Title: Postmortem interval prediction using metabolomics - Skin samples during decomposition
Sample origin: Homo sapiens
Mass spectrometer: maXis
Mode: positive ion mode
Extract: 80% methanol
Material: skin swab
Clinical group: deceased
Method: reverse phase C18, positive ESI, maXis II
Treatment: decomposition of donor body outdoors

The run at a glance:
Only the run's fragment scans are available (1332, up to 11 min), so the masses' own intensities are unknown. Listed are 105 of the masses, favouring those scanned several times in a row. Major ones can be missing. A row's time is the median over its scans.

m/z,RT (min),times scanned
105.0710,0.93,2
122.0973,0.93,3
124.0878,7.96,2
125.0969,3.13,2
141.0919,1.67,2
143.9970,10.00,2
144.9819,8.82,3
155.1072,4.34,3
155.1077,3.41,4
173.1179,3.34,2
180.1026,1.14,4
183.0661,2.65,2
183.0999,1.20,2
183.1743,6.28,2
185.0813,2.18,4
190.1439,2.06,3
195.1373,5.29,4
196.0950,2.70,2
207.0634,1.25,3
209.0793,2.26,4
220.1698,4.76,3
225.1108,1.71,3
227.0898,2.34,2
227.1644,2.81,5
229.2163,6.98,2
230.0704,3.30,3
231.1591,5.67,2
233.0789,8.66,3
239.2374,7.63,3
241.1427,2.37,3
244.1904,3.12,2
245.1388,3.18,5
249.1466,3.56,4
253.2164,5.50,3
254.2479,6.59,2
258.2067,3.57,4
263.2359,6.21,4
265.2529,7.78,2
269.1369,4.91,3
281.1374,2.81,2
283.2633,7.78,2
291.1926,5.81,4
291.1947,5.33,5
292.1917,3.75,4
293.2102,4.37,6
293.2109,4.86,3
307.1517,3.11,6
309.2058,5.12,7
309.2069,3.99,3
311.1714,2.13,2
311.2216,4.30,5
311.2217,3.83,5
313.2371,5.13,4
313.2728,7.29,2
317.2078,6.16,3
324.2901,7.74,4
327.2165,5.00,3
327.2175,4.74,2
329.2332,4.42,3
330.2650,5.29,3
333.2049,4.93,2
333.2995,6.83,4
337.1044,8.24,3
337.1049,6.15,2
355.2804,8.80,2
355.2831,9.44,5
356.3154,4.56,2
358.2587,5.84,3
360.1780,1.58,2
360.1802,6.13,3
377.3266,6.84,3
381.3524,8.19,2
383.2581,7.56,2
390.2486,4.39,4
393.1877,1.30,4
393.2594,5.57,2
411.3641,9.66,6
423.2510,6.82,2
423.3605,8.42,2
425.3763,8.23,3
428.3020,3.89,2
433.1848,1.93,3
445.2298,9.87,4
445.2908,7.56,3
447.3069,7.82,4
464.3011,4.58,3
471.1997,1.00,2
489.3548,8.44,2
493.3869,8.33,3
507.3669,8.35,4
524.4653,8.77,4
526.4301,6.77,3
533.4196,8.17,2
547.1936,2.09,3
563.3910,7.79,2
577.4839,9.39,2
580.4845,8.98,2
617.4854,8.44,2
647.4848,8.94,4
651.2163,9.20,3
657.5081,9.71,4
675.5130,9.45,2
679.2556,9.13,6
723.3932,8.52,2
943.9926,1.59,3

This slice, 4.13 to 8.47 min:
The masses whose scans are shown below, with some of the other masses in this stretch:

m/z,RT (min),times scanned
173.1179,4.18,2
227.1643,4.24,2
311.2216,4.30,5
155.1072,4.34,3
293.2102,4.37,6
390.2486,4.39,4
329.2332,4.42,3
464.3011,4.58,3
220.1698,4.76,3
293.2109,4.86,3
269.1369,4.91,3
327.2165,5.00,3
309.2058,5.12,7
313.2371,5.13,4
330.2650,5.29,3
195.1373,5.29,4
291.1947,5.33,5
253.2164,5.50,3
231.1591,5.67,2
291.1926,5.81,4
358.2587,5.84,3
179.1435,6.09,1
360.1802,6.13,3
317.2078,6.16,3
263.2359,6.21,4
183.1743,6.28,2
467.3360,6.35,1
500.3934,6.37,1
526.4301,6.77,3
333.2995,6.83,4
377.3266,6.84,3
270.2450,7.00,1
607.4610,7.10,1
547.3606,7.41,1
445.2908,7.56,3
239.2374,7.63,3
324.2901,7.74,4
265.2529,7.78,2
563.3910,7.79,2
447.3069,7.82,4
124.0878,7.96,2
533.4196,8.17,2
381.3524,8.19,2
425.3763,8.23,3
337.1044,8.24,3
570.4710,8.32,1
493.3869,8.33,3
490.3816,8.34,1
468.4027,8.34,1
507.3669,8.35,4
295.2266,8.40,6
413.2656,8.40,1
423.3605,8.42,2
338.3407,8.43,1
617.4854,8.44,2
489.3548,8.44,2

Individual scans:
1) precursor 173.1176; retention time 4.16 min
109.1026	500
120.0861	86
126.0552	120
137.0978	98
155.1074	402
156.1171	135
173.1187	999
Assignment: Likely formula C9H16O3 ([M+H]+, ion C9H17O3+). This scan alone may not settle the call. Confidence 0.77.
Peak assignments: 109.1026 = C8H13+ loss of CH2O2 + H2O | 137.0978 = C9H13O+ loss of 2 H2O | 155.1074 = C9H15O2+ loss of H2O | 173.1187 = precursor

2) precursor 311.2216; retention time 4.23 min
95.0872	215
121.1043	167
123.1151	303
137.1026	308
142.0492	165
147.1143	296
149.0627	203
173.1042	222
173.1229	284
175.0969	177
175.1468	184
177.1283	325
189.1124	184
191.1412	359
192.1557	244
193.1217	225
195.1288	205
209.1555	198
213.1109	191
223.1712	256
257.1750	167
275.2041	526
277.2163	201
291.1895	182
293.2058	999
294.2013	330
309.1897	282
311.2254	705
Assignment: Composition C18H31O4+; not identified further. This scan alone may not settle the call.

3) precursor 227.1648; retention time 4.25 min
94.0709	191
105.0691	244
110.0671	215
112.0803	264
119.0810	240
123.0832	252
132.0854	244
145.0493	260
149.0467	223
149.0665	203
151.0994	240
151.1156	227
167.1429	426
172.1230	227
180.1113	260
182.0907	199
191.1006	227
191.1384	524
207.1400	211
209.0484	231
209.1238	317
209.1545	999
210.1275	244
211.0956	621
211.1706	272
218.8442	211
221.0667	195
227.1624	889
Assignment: Best ion formula, uncertain: C13H23O3+. Much of the strong signal is not assigned to this ion.

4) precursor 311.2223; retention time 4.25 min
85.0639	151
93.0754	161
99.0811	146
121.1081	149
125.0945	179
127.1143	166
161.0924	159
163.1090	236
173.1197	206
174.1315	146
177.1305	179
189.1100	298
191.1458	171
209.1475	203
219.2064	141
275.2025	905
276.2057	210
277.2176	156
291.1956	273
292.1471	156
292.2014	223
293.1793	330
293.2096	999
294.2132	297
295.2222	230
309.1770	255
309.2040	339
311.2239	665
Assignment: Best ion formula, uncertain: C18H31O4+.

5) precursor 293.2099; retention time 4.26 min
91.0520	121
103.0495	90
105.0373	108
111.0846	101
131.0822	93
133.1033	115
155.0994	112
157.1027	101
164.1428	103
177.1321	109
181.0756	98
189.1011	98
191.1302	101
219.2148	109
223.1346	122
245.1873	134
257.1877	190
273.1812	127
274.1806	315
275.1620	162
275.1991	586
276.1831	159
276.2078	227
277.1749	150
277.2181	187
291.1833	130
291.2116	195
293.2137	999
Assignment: Best ion formula, uncertain: C18H29O3+. This scan alone may not settle the call.

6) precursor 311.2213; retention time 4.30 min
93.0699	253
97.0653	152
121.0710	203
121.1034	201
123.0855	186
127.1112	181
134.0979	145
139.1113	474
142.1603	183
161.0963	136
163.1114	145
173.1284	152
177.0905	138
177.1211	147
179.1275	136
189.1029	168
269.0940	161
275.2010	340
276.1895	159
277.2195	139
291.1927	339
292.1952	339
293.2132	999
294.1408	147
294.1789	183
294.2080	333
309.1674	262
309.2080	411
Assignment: Best ion formula, uncertain: C18H31O4+.

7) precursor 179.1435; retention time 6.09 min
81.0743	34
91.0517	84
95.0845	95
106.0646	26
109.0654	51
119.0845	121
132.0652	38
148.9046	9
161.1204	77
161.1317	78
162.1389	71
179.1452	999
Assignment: Likely formula C12H18O ([M+H]+, ion C12H19O+). Confidence 0.78.
Peak assignments: 95.0845 = C7H11+ loss of C5H8O | 109.0654 = C7H9O+ loss of C5H10 | 119.0845 = C9H11+ loss of C3H8O | 161.1317 = C12H17+ loss of H2O | 179.1452 = precursor
Structure candidates for C12H18O [M+H]+, most likely first: 0.14 4-methyl-8-methylideneadamantan-2-ol, C=C1C2CC3CC1C(O)C(C2)C3C | 0.86 none of these

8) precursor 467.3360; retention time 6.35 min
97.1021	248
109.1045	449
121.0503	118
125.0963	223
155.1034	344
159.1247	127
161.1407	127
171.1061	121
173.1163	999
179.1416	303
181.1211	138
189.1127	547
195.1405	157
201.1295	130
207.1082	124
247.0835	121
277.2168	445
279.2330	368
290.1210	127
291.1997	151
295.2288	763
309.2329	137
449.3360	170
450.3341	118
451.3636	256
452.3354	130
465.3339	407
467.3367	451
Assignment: Small ions: 161.1407 C6H17N4O+, 97.1021 C7H13+.

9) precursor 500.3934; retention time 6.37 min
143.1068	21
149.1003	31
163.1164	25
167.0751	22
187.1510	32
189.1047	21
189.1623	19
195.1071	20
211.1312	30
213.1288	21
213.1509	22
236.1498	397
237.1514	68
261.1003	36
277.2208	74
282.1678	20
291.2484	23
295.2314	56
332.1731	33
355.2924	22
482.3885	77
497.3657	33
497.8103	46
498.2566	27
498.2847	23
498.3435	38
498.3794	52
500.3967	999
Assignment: Best ion formula, uncertain: C28H54NO6+. Confidence 0.84.
Peak assignments: 143.1068 = C8H15O2+ | 189.1623 = C14H21+ | 211.1312 = C12H19O3+ | 213.1288 = C15H17O+ | 236.1498 = C10H22NO5+ | 482.3885 = C28H52NO5+ loss of H2O | 500.3967 = precursor

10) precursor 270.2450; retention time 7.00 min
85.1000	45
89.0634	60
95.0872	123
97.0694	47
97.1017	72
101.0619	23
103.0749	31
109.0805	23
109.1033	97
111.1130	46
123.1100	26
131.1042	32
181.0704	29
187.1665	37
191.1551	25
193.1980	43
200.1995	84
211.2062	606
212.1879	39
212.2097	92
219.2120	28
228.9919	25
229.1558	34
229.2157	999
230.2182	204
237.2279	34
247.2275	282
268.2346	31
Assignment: Small ions: 97.1017 C7H13+, 95.0872 C7H11+. Ranked ion formulas (unconfirmed): C16H32NO2+ 0.22.

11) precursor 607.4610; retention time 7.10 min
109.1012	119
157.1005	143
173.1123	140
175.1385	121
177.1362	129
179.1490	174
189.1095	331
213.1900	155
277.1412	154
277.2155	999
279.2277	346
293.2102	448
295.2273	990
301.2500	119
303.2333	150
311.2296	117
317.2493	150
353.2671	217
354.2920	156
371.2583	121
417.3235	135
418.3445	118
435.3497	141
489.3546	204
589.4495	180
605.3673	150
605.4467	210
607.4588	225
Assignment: Losses from the precursor: H2O to 589.4495.

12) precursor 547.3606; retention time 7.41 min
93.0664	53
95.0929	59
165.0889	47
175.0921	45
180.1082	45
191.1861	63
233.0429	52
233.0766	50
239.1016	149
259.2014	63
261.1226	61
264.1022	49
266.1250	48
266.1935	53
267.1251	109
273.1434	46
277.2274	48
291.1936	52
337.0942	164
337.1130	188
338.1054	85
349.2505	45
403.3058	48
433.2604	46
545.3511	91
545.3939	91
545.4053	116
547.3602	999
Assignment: No annotation.

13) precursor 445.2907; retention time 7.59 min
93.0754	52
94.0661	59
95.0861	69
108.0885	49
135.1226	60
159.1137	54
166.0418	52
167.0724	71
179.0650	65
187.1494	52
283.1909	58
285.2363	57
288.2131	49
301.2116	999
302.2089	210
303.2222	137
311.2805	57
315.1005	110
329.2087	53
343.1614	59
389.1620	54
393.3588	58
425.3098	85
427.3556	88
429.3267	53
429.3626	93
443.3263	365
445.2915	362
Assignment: Small ions: 95.0861 C7H11+, 94.0661 C6H8N+.

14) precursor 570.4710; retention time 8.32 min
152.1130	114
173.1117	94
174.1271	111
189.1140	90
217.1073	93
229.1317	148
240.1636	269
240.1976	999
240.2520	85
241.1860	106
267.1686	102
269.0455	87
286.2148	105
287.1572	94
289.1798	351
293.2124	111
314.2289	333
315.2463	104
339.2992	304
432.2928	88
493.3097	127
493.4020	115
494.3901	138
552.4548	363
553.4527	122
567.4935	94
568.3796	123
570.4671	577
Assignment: Best ion formula, uncertain: C33H64NO6+. This scan alone may not settle the call.

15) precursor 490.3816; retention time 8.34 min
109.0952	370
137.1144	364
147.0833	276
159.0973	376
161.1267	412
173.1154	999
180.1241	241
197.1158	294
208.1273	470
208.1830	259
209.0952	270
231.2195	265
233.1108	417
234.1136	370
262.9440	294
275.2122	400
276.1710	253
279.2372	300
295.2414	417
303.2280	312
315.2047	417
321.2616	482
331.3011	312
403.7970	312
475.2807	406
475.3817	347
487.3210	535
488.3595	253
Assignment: Best ion formula, uncertain: C28H53NNaO4+. This ion alone may not settle the call.

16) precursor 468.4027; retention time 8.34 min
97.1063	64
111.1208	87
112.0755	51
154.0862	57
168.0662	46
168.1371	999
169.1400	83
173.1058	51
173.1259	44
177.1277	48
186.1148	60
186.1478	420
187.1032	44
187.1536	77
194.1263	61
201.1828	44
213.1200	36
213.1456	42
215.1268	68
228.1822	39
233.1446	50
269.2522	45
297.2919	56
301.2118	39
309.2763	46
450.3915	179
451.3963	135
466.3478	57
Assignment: Best ion formula, uncertain: C28H54NO4+. Confidence 0.84.
Peak assignments: 112.0755 = C6H10NO+ | 154.0862 = C8H12NO2+ | 168.0662 = C8H10NO3+ | 168.1371 = C10H18NO+ | 177.1277 = C12H17O+ | 186.1478 = C10H20NO2+ | 201.1828 = C12H25O2+ | 215.1268 = C11H19O4+ | 309.2763 = C20H37O2+ | 450.3915 = C28H52NO3+ loss of H2O

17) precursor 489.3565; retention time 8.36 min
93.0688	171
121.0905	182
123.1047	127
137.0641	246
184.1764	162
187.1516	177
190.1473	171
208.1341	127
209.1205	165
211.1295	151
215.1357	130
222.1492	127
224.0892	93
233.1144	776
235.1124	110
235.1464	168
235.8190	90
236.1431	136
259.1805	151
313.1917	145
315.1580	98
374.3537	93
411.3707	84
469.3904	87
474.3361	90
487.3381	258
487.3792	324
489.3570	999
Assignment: Best ion formula, uncertain: C28H50NaO5+. This scan alone may not settle the call.

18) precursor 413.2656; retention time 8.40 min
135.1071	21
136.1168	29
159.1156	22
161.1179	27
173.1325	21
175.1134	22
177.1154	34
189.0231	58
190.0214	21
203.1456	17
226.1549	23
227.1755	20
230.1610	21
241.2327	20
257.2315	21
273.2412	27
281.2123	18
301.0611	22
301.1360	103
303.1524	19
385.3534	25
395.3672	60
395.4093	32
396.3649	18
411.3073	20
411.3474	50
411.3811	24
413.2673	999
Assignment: Best ion formula, uncertain: C24H38NaO4+. This scan alone may not settle the call.

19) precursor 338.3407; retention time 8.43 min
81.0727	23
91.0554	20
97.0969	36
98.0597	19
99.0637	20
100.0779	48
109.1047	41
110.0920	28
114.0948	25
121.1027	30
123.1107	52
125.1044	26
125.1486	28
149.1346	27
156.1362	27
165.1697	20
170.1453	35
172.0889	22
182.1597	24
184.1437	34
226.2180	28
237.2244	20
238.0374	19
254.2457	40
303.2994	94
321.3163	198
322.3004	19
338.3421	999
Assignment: Best ion formula, uncertain: C22H44NO+.

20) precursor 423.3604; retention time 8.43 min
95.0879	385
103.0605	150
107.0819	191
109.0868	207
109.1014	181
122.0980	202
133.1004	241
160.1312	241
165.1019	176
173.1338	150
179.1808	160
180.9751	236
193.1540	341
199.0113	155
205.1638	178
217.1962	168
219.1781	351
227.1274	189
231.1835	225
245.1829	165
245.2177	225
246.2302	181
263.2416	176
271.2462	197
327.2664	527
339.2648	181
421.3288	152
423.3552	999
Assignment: Small ions: 122.0980 C8H12N+.

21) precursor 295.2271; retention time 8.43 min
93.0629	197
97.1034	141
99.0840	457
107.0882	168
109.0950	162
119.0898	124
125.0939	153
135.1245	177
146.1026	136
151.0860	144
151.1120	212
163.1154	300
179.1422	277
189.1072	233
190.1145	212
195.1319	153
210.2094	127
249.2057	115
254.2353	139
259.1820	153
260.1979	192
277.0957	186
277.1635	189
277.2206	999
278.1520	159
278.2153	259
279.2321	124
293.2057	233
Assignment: Best ion formula, uncertain: C18H31O3+. This scan alone may not settle the call. Much of the strong signal is not assigned to this ion.

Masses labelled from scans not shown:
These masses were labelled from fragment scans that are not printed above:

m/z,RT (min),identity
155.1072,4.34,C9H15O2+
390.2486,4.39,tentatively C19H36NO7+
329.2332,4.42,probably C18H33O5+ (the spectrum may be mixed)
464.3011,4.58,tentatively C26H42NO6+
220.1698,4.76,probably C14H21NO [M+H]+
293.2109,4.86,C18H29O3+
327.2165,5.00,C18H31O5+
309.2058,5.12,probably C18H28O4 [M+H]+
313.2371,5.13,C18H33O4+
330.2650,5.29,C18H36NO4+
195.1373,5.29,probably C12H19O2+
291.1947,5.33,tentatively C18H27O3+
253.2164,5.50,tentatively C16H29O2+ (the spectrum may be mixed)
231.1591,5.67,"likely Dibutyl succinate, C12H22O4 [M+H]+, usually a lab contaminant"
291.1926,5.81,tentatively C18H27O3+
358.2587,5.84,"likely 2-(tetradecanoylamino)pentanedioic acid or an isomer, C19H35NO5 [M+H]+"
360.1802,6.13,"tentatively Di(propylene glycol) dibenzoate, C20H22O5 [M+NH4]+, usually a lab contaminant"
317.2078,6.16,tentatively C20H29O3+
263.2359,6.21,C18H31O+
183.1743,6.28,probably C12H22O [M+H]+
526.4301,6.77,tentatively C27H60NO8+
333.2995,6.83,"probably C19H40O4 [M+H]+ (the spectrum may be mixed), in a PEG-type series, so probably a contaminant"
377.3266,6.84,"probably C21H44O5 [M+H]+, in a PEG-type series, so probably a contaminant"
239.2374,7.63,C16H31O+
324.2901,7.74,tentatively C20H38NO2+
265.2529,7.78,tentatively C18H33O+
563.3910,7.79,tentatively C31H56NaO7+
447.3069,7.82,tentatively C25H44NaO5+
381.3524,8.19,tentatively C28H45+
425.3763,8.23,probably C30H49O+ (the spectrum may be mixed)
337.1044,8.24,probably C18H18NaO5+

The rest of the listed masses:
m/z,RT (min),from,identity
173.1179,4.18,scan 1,probably C9H16O3 [M+H]+
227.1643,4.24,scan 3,tentatively C13H23O3+ (the spectrum may be mixed)
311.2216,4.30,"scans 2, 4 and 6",probably C18H31O4+
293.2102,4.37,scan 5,tentatively C18H29O3+
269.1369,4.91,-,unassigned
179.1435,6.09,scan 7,probably C12H18O [M+H]+
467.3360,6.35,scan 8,unassigned
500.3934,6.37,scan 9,tentatively C28H54NO6+
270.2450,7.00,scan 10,unassigned
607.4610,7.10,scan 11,unassigned
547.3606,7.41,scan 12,unassigned
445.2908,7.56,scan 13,unassigned
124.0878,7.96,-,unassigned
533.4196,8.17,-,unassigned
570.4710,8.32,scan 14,tentatively C33H64NO6+
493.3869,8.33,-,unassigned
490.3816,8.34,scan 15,tentatively C28H53NNaO4+
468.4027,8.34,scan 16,tentatively C28H54NO4+
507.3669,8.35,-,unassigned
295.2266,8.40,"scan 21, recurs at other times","tentatively C18H31O3+ (the spectrum may be mixed) (perhaps background, or a peak's tail)"
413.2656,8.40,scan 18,tentatively C24H38NaO4+
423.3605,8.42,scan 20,unassigned
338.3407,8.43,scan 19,tentatively C22H44NO+
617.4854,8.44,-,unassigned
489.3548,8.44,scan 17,tentatively C28H50NaO5+